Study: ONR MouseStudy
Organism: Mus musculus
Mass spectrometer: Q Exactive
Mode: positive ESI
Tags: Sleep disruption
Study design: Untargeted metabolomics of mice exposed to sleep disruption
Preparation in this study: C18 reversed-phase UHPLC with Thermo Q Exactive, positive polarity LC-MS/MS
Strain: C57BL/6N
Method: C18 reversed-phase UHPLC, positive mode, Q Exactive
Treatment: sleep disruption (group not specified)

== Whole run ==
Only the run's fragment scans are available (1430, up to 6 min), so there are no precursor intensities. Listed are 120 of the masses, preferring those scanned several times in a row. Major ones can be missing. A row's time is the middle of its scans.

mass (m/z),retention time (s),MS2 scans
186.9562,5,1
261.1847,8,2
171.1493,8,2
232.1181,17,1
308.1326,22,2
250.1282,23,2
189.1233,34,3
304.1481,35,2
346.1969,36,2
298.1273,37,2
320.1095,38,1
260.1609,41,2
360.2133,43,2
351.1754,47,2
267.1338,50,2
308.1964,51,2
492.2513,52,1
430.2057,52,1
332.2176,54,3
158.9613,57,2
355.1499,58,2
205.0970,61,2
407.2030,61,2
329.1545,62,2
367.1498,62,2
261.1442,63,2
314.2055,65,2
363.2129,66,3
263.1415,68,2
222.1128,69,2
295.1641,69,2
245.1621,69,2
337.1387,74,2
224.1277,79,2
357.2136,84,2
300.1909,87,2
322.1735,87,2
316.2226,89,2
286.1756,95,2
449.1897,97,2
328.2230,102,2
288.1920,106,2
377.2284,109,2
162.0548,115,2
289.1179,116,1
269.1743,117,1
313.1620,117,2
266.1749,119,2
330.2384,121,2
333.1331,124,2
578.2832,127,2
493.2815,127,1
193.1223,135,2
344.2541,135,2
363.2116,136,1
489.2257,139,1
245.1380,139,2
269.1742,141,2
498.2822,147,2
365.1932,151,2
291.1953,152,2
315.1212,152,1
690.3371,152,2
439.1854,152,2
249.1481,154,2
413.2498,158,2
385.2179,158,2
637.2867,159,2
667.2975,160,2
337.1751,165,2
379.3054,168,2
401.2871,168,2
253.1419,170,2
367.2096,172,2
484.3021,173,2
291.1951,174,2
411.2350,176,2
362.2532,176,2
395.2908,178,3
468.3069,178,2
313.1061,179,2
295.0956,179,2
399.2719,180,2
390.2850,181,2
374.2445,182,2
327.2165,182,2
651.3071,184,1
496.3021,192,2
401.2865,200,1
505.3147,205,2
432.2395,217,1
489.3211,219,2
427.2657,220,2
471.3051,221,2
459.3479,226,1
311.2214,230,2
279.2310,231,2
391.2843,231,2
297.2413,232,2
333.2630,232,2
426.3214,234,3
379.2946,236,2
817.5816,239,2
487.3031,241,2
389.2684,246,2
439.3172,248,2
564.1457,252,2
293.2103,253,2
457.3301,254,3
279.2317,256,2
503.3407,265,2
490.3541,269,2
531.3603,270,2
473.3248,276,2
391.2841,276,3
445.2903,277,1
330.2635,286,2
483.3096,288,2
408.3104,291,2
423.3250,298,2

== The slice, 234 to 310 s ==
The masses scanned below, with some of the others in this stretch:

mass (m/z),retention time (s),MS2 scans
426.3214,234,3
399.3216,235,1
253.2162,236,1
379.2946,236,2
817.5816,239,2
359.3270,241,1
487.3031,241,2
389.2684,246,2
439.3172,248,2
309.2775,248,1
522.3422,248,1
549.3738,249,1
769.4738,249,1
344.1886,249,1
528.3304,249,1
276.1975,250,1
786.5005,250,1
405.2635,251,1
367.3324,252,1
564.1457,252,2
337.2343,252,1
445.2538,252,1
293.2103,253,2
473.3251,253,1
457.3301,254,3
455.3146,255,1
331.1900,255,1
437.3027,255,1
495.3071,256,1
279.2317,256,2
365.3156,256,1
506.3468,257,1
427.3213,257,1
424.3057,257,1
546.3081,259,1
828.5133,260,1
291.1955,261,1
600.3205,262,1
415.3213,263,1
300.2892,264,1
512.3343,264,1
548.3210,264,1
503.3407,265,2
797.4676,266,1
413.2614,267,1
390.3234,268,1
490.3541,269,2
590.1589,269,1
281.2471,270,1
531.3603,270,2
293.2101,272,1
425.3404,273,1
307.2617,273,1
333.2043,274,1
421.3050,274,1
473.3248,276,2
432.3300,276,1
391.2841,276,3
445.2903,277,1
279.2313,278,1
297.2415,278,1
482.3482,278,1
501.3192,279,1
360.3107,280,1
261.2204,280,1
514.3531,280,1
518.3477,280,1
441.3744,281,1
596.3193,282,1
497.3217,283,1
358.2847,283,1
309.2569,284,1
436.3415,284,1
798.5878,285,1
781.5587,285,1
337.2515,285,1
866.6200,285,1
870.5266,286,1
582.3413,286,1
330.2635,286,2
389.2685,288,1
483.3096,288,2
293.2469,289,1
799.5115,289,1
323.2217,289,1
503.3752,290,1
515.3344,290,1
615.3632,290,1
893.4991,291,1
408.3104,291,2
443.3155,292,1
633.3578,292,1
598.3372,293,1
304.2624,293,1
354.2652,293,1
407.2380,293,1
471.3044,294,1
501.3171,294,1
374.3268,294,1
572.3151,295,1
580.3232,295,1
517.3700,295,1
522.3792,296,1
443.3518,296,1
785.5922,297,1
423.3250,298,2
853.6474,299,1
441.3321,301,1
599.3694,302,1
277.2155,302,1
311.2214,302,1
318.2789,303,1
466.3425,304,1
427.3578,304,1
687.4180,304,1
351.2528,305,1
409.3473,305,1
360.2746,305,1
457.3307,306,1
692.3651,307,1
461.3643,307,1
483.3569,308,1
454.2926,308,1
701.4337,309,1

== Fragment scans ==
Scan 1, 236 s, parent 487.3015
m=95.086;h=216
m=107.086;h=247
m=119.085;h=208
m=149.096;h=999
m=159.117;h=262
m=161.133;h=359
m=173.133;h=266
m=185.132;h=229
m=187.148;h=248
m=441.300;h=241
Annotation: Composition C29H43O6+; not identified further.
Peak assignments:
  95.086: C7H11+
  107.086: C8H11+
  119.085: C9H11+
  149.096: C10H13O+
  159.117: C12H15+
  161.133: C12H17+
  173.133: C13H17+
  185.132: C14H17+
  187.148: C14H19+
  441.300: C28H41O4+ (loss of CH2O2)

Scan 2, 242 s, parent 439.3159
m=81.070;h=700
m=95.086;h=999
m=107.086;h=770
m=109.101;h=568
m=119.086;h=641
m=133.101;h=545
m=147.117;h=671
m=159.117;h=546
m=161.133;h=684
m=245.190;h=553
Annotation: Composition C24H43N2O5+; not identified further. Another ion of the same compound would help confirm this.
Peak assignments:
  81.070: C6H9+
  95.086: C7H11+
  107.086: C8H11+
  109.101: C8H13+
  119.086: C9H11+
  133.101: C10H13+
  147.117: C11H15+
  159.117: C12H15+
  161.133: C12H17+
  245.190: C17H25O+

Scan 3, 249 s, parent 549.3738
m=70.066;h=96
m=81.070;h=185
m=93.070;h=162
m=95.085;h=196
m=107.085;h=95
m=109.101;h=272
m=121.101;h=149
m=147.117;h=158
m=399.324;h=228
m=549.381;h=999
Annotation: Fragments with one fitting formula: 147.117 C11H15+, 109.101 C8H13+, 107.085 C8H11+, 95.085 C7H11+, 93.070 C7H9+, 81.070 C6H9+, 70.066 C4H8N+. Candidate ion formulas, none certain: C27H53N2O9+, score 0.33. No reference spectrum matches. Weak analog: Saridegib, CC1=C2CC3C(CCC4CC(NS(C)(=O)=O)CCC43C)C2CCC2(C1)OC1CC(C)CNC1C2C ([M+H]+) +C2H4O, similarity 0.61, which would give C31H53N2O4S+.

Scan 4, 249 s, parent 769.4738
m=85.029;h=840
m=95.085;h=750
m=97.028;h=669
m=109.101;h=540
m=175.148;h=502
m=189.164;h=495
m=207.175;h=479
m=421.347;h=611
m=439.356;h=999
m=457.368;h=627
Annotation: Fragments with one fitting formula: 109.101 C8H13+, 97.028 C5H5O2+, 95.085 C7H11+, 85.029 C4H5O2+. Formula: undetermined. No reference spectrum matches.

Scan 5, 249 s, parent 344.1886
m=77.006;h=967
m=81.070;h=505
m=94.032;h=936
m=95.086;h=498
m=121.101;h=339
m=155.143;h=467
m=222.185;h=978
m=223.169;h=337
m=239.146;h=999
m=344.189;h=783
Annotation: Likely formula C17H29NO4S ([M+H]+, ion C17H30NO4S+). This scan alone may not settle the call.
Peak assignments:
  77.006: C2H5OS+
  81.070: C6H9+
  94.032: C2H8NOS+
  95.086: C7H11+
  155.143: C10H19O+
  222.185: C14H24NO+
  223.169: C14H23O2+
  239.146: C14H23OS+
  344.189: C17H30NO4S+ precursor

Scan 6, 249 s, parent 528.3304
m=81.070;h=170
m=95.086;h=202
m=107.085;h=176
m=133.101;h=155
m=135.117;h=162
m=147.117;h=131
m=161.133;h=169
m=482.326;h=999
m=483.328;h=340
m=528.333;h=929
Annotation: Likely formula C31H45NO6 ([M+H]+, ion C31H46NO6+). This scan alone may not settle the call.
Peak assignments:
  81.070: C6H9+
  95.086: C7H11+
  107.085: C8H11+
  133.101: C10H13+
  135.117: C10H15+
  147.117: C11H15+
  161.133: C12H17+
  482.326: C30H44NO4+ (loss of CH2O2)
  528.333: C31H46NO6+ precursor

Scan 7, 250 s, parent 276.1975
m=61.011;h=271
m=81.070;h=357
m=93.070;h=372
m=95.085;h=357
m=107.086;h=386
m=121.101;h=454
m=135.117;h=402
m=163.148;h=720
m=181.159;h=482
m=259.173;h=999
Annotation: Ion formula probably C14H30NO2S+. This scan alone may not settle the call.
Peak assignments:
  61.011: C2H5S+
  81.070: C6H9+
  93.070: C7H9+
  95.085: C7H11+
  107.086: C8H11+
  135.117: C10H15+
  163.148: C12H19+
  181.159: C12H21O+
  259.173: C14H27O2S+ (loss of NH3)

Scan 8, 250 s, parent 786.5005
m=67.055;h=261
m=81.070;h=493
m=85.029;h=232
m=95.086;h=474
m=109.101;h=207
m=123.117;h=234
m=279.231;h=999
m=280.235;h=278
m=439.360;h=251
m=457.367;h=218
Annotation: Likely formula C41H68O13 ([M+NH4]+, ion C41H72NO13+). Likely class: Prenol lipids. This scan alone may not settle the call.
Peak assignments:
  67.055: C5H7+
  81.070: C6H9+
  85.029: C4H5O2+
  95.086: C7H11+
  109.101: C8H13+
  123.117: C9H15+
  279.231: C18H31O2+
  457.367: C30H49O3+

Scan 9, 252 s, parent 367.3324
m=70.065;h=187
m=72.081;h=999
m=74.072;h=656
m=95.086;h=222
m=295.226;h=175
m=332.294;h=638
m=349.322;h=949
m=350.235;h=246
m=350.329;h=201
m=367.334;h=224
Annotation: Likely formula C22H42N2O2 ([M+H]+, ion C22H43N2O2+).
Peak assignments:
  70.065: C4H8N+
  72.081: C4H10N+
  95.086: C7H11+
  332.294: C22H38NO+ (loss of H2O + NH3)
  349.322: C22H41N2O+ (loss of H2O)
  367.334: C22H43N2O2+ precursor

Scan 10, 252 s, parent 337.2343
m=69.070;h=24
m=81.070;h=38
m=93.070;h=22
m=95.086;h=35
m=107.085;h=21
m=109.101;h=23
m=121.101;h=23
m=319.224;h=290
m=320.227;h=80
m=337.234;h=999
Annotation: Likely formula C18H34O4 ([M+Na]+, ion C18H34NaO4+).
Peak assignments:
  69.070: C5H9+
  81.070: C6H9+
  93.070: C7H9+
  95.086: C7H11+
  107.085: C8H11+
  109.101: C8H13+
  319.224: C18H32NaO3+ (loss of H2O)
  337.234: C18H34NaO4+ precursor

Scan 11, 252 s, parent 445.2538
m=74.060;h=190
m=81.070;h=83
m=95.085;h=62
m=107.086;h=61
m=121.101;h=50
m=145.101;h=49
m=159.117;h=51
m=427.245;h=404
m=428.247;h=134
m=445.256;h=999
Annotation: Ion formula probably C24H38NaO6+. This scan alone may not settle the call.
Peak assignments:
  81.070: C6H9+
  95.085: C7H11+
  107.086: C8H11+
  145.101: C11H13+
  159.117: C12H15+
  427.245: C24H36NaO5+ (loss of H2O)
  445.256: C24H38NaO6+ precursor

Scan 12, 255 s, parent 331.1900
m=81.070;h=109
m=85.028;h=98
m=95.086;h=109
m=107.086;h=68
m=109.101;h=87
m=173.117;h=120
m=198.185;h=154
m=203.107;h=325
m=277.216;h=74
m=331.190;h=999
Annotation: Likely formula C20H26O4 ([M+H]+, ion C20H27O4+).
Peak assignments:
  81.070: C6H9+
  85.028: C4H5O2+
  95.086: C7H11+
  107.086: C8H11+
  109.101: C8H13+
  173.117: C9H17O3+
  203.107: C13H15O2+
  331.190: C20H27O4+ precursor

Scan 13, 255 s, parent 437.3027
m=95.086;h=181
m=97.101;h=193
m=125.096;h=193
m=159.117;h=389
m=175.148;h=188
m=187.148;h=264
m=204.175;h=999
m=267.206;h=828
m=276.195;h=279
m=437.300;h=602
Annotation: Ion formula probably C24H41N2O5+.
Peak assignments:
  95.086: C7H11+
  97.101: C7H13+
  125.096: C8H13O+
  159.117: C12H15+
  175.148: C13H19+
  187.148: C14H19+
  204.175: C14H22N+
  267.206: C15H27N2O2+
  276.195: C17H26NO2+
  437.300: C24H41N2O5+ precursor

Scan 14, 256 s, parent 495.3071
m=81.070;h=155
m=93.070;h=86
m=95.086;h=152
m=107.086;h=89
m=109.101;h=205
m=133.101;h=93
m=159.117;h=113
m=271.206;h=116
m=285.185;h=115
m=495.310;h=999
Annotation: Fragments with one fitting formula: 159.117 C12H15+, 133.101 C10H13+, 109.101 C8H13+, 107.086 C8H11+, 95.086 C7H11+, 93.070 C7H9+, 81.070 C6H9+. Candidate ion formulas, none certain: C26H43N2O7+, score 0.21. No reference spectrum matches.

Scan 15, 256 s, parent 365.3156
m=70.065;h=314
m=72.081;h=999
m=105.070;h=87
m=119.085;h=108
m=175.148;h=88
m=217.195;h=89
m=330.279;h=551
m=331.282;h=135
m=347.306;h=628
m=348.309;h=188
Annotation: A weak lead: FA 18:3;O amide of putrescine, C22H40N2O2, [M+H]+.
Peak assignments:
  70.065: C4H8N+
  72.081: C4H10N+
  105.070: C8H9+
  119.085: C9H11+
  175.148: C13H19+
  217.195: C16H25+
  330.279: C22H36NO+ (loss of H2O + NH3)
  347.306: C22H39N2O+ (loss of H2O)

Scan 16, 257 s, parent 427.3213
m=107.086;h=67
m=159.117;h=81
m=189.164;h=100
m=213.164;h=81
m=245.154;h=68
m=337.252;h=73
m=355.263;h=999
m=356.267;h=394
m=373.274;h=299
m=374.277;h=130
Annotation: Composition C28H43O3+; not identified further. This scan alone may not settle the call.
Peak assignments:
  107.086: C8H11+
  159.117: C12H15+
  189.164: C14H21+
  213.164: C16H21+
  245.154: C16H21O2+
  337.252: C24H33O+ (loss of C4H10O2)
  355.263: C24H35O2+ (loss of C4H8O)
  373.274: C24H37O3+ (loss of C4H6)

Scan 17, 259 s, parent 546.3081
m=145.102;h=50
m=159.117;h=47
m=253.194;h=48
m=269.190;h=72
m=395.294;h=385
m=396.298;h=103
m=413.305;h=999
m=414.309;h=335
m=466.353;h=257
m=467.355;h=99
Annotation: Ion formula probably C27H48NO8S+. This scan alone may not settle the call.

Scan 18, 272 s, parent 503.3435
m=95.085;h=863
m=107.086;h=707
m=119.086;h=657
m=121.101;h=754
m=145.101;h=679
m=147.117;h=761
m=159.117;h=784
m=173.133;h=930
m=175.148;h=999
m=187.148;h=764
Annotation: Fragments with one fitting formula: 173.133 C13H17+, 159.117 C12H15+, 147.117 C11H15+, 145.101 C11H13+, 119.086 C9H11+, 107.086 C8H11+, 95.085 C7H11+. Candidate ion formulas, none certain: C24H47N4O7+, score 0.16. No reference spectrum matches.

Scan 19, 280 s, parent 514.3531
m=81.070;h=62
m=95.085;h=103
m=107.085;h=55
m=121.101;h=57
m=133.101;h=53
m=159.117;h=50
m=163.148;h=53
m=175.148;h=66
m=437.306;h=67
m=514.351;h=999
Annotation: Ion formula probably C31H48NO5+. This scan alone may not settle the call.
Peak assignments:
  81.070: C6H9+
  95.085: C7H11+
  107.085: C8H11+
  133.101: C10H13+
  159.117: C12H15+
  163.148: C12H19+
  175.148: C13H19+
  437.306: C29H41O3+ (loss of C2H7NO2)
  514.351: C31H48NO5+ precursor

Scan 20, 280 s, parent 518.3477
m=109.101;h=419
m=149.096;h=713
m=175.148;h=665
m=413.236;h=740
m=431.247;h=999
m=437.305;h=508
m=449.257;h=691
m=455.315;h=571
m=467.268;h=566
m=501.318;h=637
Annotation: Likely formula C30H44O6 ([M+NH4]+, ion C30H48NO6+).
Peak assignments:
  109.101: C8H13+
  149.096: C10H13O+
  175.148: C13H19+
  437.305: C29H41O3+
  455.315: C29H43O4+ (loss of CH5NO2)
  501.318: C30H45O6+ (loss of NH3)

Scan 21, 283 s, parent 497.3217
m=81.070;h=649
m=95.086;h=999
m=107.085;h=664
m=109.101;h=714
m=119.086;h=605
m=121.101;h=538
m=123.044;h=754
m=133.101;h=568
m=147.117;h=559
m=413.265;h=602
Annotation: Fragments with one fitting formula: 147.117 C11H15+, 133.101 C10H13+, 119.086 C9H11+, 109.101 C8H13+, 107.085 C8H11+, 95.086 C7H11+, 81.070 C6H9+. Formula: undetermined. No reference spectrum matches.

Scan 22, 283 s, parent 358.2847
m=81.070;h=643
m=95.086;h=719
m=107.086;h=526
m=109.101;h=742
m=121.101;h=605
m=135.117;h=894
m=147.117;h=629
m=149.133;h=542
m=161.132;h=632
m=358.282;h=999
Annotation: Fragments with one fitting formula: 161.132 C12H17+, 149.133 C11H17+, 147.117 C11H15+, 135.117 C10H15+, 109.101 C8H13+, 107.086 C8H11+, 95.086 C7H11+, 81.070 C6H9+. Candidate ion formulas, none certain: C22H36N3O+, score 0.41. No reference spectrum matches.

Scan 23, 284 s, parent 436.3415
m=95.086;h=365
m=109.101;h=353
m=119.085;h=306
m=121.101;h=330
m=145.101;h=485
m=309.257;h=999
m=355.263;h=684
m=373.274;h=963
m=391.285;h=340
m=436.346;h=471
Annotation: Likely formula C26H42O4 ([M+NH4]+, ion C26H46NO4+). Likely class: Steroids and steroid derivatives.
Candidates for C26H42O4 [M+NH4]+, with the chance of each:
  CCOC(=O)CCC(C)C1CCC2C3CCC4CC(O)CCC4(C)C3CC(=O)C12C (in silico) 13%
  COC(=O)CCC(C)C1CCC2C3CCC4CC(OC)CCC4(C)C3CC(=O)C12C 6%
  other 81%
Peak assignments:
  95.086: C7H11+
  109.101: C8H13+
  119.085: C9H11+
  145.101: C11H13+
  309.257: C23H33+
  355.263: C24H35O2+
  373.274: C24H37O3+
  391.285: C24H39O4+ (loss of C2H7N)
  436.346: C26H46NO4+ precursor

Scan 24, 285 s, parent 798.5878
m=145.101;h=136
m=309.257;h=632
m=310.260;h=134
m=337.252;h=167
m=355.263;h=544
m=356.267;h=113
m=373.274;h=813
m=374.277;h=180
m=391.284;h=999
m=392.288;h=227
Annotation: Likely 12-Ketolithocholic acid, CC(CCC(=O)O)C1CCC2C3CCC4CC(O)CCC4(C)C3CC(=O)C12C or a close isomer (C24H38O4, [2M+NH4]+). Likely class: Steroids and steroid derivatives. Another ion of the same compound would help confirm this.
Peak assignments:
  145.101: C11H13+
  309.257: C23H33+
  337.252: C24H33O+
  355.263: C24H35O2+
  373.274: C24H37O3+
  391.284: C24H39O4+

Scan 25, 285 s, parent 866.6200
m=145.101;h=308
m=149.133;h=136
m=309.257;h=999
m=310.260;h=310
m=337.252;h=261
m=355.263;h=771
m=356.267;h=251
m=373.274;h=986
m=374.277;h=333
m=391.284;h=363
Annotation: Fragments with one fitting formula: 149.133 C11H17+, 145.101 C11H13+. Formula: undetermined. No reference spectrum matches.

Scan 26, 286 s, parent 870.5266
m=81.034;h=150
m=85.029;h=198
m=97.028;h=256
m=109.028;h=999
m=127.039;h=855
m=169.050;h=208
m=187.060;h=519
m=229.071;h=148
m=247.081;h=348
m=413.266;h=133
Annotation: Likely formula C45H72O15 ([M+NH4]+, ion C45H76NO15+). Likely class: Prenol lipids.
Peak assignments:
  81.034: C5H5O+
  85.029: C4H5O2+
  97.028: C5H5O2+
  109.028: C6H5O2+
  127.039: C6H7O3+
  169.050: C8H9O4+
  187.060: C8H11O5+
  229.071: C10H13O6+
  247.081: C10H15O7+
  413.266: C26H37O4+

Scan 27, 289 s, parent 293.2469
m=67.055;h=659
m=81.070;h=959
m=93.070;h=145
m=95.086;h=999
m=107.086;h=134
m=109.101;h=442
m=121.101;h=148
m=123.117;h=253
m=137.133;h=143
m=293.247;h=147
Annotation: A weak lead: FA 18:3 methyl ester, C19H32O2, [M+H]+.
Peak assignments:
  67.055: C5H7+
  81.070: C6H9+
  93.070: C7H9+
  95.086: C7H11+
  107.086: C8H11+
  109.101: C8H13+
  123.117: C9H15+
  137.133: C10H17+
  293.247: C19H33O2+ precursor

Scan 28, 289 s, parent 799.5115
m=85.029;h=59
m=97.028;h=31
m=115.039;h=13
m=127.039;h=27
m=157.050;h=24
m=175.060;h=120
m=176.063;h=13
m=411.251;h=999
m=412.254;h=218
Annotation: Ion formula probably C48H72NaO8+.
Peak assignments:
  85.029: C4H5O2+
  175.060: C7H11O5+
  411.251: C24H36NaO4+

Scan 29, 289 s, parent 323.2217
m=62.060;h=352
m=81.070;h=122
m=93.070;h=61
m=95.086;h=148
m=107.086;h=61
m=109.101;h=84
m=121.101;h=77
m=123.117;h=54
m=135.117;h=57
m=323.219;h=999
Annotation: Fragments with one fitting formula: 135.117 C10H15+, 123.117 C9H15+, 109.101 C8H13+, 107.086 C8H11+, 95.086 C7H11+, 93.070 C7H9+, 81.070 C6H9+, 62.060 C2H8NO+. Formula: undetermined. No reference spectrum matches.

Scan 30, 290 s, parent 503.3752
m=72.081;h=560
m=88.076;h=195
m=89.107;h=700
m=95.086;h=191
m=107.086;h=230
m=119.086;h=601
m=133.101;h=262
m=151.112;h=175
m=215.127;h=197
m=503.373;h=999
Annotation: Ion formula probably C31H51O5+. This scan alone may not settle the call.
Peak assignments:
  95.086: C7H11+
  107.086: C8H11+
  119.086: C9H11+
  133.101: C10H13+
  151.112: C10H15O+
  215.127: C11H19O4+
  503.373: C31H51O5+ precursor

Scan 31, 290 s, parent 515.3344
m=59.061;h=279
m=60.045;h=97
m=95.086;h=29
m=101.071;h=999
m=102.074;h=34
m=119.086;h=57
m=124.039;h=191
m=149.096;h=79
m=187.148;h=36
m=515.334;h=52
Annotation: Ion formula probably C31H47O6+. This scan alone may not settle the call. Some main peaks are unassigned, so the spectrum may be mixed.

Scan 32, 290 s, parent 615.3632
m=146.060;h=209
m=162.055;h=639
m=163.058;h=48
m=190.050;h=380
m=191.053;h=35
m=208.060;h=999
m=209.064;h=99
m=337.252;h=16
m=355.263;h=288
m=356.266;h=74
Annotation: Ion formula probably C34H51N2O8+. Likely class: Steroids and steroid derivatives.
Peak assignments:
  146.060: C9H8NO+
  162.055: C9H8NO2+
  190.050: C10H8NO3+
  208.060: C10H10NO4+
  355.263: C24H35O2+

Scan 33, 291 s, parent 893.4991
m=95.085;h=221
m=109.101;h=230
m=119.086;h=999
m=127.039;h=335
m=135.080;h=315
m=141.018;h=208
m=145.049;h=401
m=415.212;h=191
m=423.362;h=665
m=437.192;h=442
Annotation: Fragments with one fitting formula: 119.086 C9H11+, 109.101 C8H13+, 95.085 C7H11+. Formula: undetermined. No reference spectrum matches.

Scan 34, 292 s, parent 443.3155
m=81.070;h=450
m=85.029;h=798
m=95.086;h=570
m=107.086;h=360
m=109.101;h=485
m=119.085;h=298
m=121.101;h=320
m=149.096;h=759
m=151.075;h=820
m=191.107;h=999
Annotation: Likely formula C28H42O4 ([M+H]+, ion C28H43O4+). Likely class: Prenol lipids.
Peak assignments:
  81.070: C6H9+
  85.029: C4H5O2+
  95.086: C7H11+
  107.086: C8H11+
  109.101: C8H13+
  119.085: C9H11+
  149.096: C10H13O+
  151.075: C9H11O2+
  191.107: C12H15O2+

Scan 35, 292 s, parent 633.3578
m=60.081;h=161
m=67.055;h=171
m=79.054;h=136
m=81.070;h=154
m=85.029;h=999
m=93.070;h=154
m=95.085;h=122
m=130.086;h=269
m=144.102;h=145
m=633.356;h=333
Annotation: Fragments with one fitting formula: 144.102 C7H14NO2+, 95.085 C7H11+, 93.070 C7H9+, 85.029 C4H5O2+, 81.070 C6H9+, 79.054 C6H7+, 67.055 C5H7+, 60.081 C3H10N+. Formula: undetermined. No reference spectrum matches.

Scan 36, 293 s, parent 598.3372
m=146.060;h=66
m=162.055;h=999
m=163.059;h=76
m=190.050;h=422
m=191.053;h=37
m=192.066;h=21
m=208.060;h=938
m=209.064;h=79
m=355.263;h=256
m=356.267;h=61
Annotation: Formula: undetermined. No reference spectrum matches. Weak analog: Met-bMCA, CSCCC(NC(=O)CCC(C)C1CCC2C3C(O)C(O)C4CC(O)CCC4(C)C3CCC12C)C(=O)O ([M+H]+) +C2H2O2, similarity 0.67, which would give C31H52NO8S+.

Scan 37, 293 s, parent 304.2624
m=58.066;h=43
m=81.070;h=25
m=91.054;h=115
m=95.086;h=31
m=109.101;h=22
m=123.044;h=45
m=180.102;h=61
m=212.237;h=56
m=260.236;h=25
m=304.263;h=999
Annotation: Ion formula probably C20H34NO+.
Peak assignments:
  58.066: C3H8N+
  81.070: C6H9+
  91.054: C7H7+
  95.086: C7H11+
  109.101: C8H13+
  212.237: C14H30N+ (loss of C6H4O)
  260.236: C18H30N+ (loss of C2H4O)
  304.263: C20H34NO+ precursor

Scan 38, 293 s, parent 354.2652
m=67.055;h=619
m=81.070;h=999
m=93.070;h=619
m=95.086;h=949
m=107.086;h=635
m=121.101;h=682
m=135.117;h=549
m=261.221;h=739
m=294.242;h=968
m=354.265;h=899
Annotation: Likely formula C20H35NO4 ([M+H]+, ion C20H36NO4+).
Peak assignments:
  67.055: C5H7+
  81.070: C6H9+
  93.070: C7H9+
  95.086: C7H11+
  107.086: C8H11+
  135.117: C10H15+
  261.221: C18H29O+ (loss of C2H7NO3)
  294.242: C18H32NO2+ (loss of C2H4O2)
  354.265: C20H36NO4+ precursor

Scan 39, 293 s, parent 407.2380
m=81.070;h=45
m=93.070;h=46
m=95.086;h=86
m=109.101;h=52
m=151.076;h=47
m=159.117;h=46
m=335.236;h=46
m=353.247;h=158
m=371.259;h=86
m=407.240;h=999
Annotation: Fragments with one fitting formula: 159.117 C12H15+, 109.101 C8H13+, 95.086 C7H11+, 93.070 C7H9+, 81.070 C6H9+. Formula: undetermined. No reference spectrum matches.

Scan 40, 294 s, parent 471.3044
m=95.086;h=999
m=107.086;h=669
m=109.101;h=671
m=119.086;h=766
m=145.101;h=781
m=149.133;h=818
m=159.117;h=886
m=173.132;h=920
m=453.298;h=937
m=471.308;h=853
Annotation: Fragments with one fitting formula: 173.132 C13H17+, 159.117 C12H15+, 149.133 C11H17+, 145.101 C11H13+, 119.086 C9H11+, 109.101 C8H13+, 107.086 C8H11+, 95.086 C7H11+. Candidate ion formulas, none certain: C24H43N2O7+, score 0.11. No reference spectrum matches.

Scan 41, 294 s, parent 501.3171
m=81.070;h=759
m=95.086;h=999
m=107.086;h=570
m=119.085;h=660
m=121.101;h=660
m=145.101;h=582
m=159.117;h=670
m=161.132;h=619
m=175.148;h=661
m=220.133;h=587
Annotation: Candidate ion formulas, none certain: C25H45N2O8+, score 0.70. The first would be C25H44N2O8 as [M+H]+. If C25H45N2O8+: fragments: 220.133 C13H18NO2+, 175.148 C13H19+, 161.132 C12H17+, 159.117 C12H15+, 145.101 C11H13+, 119.085 C9H11+, 107.086 C8H11+, 95.086 C7H11+, 81.070 C6H9+. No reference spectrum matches.

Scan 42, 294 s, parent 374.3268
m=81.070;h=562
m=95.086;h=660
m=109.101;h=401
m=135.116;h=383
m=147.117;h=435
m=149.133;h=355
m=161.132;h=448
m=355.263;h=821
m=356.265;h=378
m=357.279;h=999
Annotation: Ion formula probably C21H44NO4+. This scan alone may not settle the call.
Candidates for C21H44NO4 [M]+, with the chance of each:
  bis(2-hydroxyethyl)-methyl-(2-tetradecanoyloxyethyl)azanium, CCCCCCCCCCCCCC(=O)OCC[N+](C)(CCO)CCO 26%
  other 74%
Peak assignments:
  81.070: C6H9+
  95.086: C7H11+
  109.101: C8H13+
  135.116: C10H15+
  147.117: C11H15+
  149.133: C11H17+
  161.132: C12H17+

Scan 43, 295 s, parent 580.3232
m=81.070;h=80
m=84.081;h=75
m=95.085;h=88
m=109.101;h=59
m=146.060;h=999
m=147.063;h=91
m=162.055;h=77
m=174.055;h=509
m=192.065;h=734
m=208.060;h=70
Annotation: Fragments with one fitting formula: 109.101 C8H13+, 95.085 C7H11+, 84.081 C5H10N+, 81.070 C6H9+. Candidate ion formulas, none certain: C29H46N3O9+, score 0.09. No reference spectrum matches.

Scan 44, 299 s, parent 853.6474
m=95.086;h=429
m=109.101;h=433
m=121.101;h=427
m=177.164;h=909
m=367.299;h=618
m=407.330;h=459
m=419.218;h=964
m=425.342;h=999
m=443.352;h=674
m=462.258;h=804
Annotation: A weak lead: CAR 16:0;O, C23H45NO5, [2M+Na]+. Another ion of the same compound would help confirm this.
Peak assignments:
  95.086: C7H11+
  109.101: C8H13+
  177.164: C13H21+
  367.299: C26H39O+
  425.342: C29H45O2+
  443.352: C29H47O3+

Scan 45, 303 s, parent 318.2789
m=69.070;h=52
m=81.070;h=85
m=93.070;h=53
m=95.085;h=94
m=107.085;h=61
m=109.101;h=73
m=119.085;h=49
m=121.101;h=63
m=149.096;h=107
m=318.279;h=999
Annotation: Ion formula probably C21H36NO+.
Candidates for C21H35NO [M+H]+, with the chance of each:
  CC(N)C1CCC2C3CC=C4CC(O)CCC4(C)C3CCC12C 8%
  CC(O)C1CCC2C3CC=C4CC(N)CCC4(C)C3CCC12C 6%
  CC12CCC(O)CC1=CCC1C2CCC2(C)C(CCN)CCC12 3%
  other 83%
Peak assignments:
  69.070: C5H9+
  81.070: C6H9+
  93.070: C7H9+
  95.085: C7H11+
  107.085: C8H11+
  109.101: C8H13+
  119.085: C9H11+
  149.096: C10H13O+
  318.279: C21H36NO+ precursor

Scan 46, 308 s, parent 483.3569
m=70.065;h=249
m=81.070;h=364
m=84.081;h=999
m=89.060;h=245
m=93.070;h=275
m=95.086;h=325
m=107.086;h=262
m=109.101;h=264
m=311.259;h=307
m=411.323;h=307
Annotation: Fragments with one fitting formula: 109.101 C8H13+, 107.086 C8H11+, 95.086 C7H11+, 93.070 C7H9+, 89.060 C4H9O2+, 84.081 C5H10N+, 81.070 C6H9+, 70.065 C4H8N+. Formula: undetermined. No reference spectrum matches.

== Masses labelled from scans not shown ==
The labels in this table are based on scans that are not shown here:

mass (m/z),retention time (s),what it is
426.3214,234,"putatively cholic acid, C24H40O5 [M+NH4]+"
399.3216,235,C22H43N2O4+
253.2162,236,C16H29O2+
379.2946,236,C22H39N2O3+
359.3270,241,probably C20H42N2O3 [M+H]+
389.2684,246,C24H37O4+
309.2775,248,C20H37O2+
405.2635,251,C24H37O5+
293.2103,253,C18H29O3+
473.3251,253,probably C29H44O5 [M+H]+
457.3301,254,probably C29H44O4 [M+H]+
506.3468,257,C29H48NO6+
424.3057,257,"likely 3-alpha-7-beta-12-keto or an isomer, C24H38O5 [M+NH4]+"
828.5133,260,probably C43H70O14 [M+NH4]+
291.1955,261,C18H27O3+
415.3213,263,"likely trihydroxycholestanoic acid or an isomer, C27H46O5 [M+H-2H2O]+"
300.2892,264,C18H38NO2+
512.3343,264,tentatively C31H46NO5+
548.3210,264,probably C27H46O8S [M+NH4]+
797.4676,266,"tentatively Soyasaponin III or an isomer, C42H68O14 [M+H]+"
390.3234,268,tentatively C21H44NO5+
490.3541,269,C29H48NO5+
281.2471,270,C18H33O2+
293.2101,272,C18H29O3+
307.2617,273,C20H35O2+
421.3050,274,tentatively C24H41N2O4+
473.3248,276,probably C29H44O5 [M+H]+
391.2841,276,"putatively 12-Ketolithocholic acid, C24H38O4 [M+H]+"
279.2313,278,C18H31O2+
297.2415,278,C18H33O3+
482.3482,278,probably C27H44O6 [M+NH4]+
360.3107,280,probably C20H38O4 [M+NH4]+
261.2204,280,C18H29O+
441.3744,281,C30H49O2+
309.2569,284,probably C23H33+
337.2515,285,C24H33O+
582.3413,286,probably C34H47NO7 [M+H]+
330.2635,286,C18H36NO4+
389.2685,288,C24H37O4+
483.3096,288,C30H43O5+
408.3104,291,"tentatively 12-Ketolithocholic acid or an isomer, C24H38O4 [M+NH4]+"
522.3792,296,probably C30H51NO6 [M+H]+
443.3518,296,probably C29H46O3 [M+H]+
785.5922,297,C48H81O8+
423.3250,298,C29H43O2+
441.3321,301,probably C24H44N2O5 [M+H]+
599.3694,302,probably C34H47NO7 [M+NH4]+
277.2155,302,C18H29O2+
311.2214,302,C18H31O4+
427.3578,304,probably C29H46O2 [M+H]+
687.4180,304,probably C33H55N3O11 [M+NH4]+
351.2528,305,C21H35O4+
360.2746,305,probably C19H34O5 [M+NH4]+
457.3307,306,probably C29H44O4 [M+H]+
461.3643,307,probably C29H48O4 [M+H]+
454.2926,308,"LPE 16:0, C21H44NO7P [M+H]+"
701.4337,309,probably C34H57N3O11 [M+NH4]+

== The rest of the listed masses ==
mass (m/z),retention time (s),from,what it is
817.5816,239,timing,probably [2M+H]+ of the molecule that gives 426.3214 (putatively cholic acid)
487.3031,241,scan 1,C29H43O6+
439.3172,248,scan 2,probably C24H43N2O5+
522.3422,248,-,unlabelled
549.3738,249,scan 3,unlabelled
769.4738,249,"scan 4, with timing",probably [M+H]+ of the molecule that gives 786.5005 (C41H68O13)
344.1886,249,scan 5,probably C17H29NO4S [M+H]+
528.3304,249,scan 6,probably C31H45NO6 [M+H]+
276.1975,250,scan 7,tentatively C14H30NO2S+
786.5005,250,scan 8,probably C41H68O13 [M+NH4]+
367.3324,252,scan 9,probably C22H42N2O2 [M+H]+
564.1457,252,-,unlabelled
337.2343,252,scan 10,probably C18H34O4 [M+Na]+
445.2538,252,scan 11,tentatively C24H38NaO6+
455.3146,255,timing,probably [M+H-H2O]+ of the molecule that gives 473.3251 (C29H44O5)
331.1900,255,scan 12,probably C20H26O4 [M+H]+
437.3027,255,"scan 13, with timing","tentatively C24H41N2O5+, though it may just be [M+H-2H2O]+ of the molecule that gives 473.3251 (C29H44O5)"
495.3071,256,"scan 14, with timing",probably [M+Na]+ of the molecule that gives 473.3251 (C29H44O5)
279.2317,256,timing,probably [M+H-2H2O]+ of the molecule that gives 337.2343 (C18H34O4)
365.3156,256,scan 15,"tentatively FA 18:3;O amide of putrescine, C22H40N2O2 [M+H]+"
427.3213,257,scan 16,probably C28H43O3+
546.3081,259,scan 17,tentatively C27H48NO8S+
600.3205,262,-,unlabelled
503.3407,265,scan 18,unlabelled
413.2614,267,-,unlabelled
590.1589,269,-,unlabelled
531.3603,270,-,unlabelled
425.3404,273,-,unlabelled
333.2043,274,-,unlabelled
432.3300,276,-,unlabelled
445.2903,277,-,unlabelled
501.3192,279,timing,probably [M+H]+ of the molecule that gives 518.3477 (C30H44O6)
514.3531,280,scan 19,tentatively C31H48NO5+
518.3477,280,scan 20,probably C30H44O6 [M+NH4]+
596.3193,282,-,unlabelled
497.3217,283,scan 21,unlabelled
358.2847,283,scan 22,unlabelled
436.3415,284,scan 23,probably C26H42O4 [M+NH4]+
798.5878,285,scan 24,"likely 12-Ketolithocholic acid or an isomer, C24H38O4 [2M+NH4]+"
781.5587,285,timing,probably [2M+H]+ of the molecule that gives 798.5878 (likely 12-Ketolithocholic acid or an isomer)
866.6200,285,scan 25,unlabelled
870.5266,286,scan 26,probably C45H72O15 [M+NH4]+
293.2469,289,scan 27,"tentatively FA 18:3 methyl ester, C19H32O2 [M+H]+"
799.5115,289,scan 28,tentatively C48H72NaO8+
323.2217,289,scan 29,unlabelled
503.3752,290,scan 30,tentatively C31H51O5+
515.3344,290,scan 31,tentatively C31H47O6+ (the spectrum may be mixed)
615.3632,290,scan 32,tentatively C34H51N2O8+
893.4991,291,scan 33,unlabelled
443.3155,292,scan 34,probably C28H42O4 [M+H]+
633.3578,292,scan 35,unlabelled
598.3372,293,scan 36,unlabelled
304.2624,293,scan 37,tentatively C20H34NO+
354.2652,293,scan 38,probably C20H35NO4 [M+H]+
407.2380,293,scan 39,unlabelled
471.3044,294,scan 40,unlabelled
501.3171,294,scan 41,unlabelled
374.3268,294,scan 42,tentatively C21H44NO4+
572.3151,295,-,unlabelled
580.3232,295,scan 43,unlabelled
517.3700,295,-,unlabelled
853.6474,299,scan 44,"tentatively CAR 16:0;O, C23H45NO5 [2M+Na]+"
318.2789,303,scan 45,tentatively C21H36NO+
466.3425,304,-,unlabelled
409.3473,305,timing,probably [M+H-H2O]+ of the molecule that gives 427.3578 (C29H46O2)
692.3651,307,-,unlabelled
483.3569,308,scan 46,unlabelled

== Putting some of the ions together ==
- At 234 s, 2 masses probably come from one molecule, putatively cholic acid (C24H40O5): 426.3214 [M+NH4]+ and 817.5816 [2M+H]+.
- At 250 s, 2 masses probably come from one molecule, C41H68O13: 786.5005 [M+NH4]+ and 769.4738 [M+H]+.
- At 252 s, 2 masses probably come from one molecule, C18H34O4: 337.2343 [M+Na]+ and 279.2317 [M+H-2H2O]+.
- At 253 s, 3 masses probably come from one molecule, C29H44O5: 473.3251 [M+H]+, 495.3071 [M+Na]+ and 455.3146 [M+H-H2O]+.
- At 280 s, 2 masses probably come from one molecule, C30H44O6: 518.3477 [M+NH4]+ and 501.3192 [M+H]+.
- At 285 s, 2 masses probably come from one molecule, likely 12-Ketolithocholic acid or an isomer (C24H38O4): 798.5878 [2M+NH4]+ and 781.5587 [2M+H]+.
- At 304 s, 2 masses probably come from one molecule, C29H46O2: 427.3578 [M+H]+ and 409.3473 [M+H-H2O]+.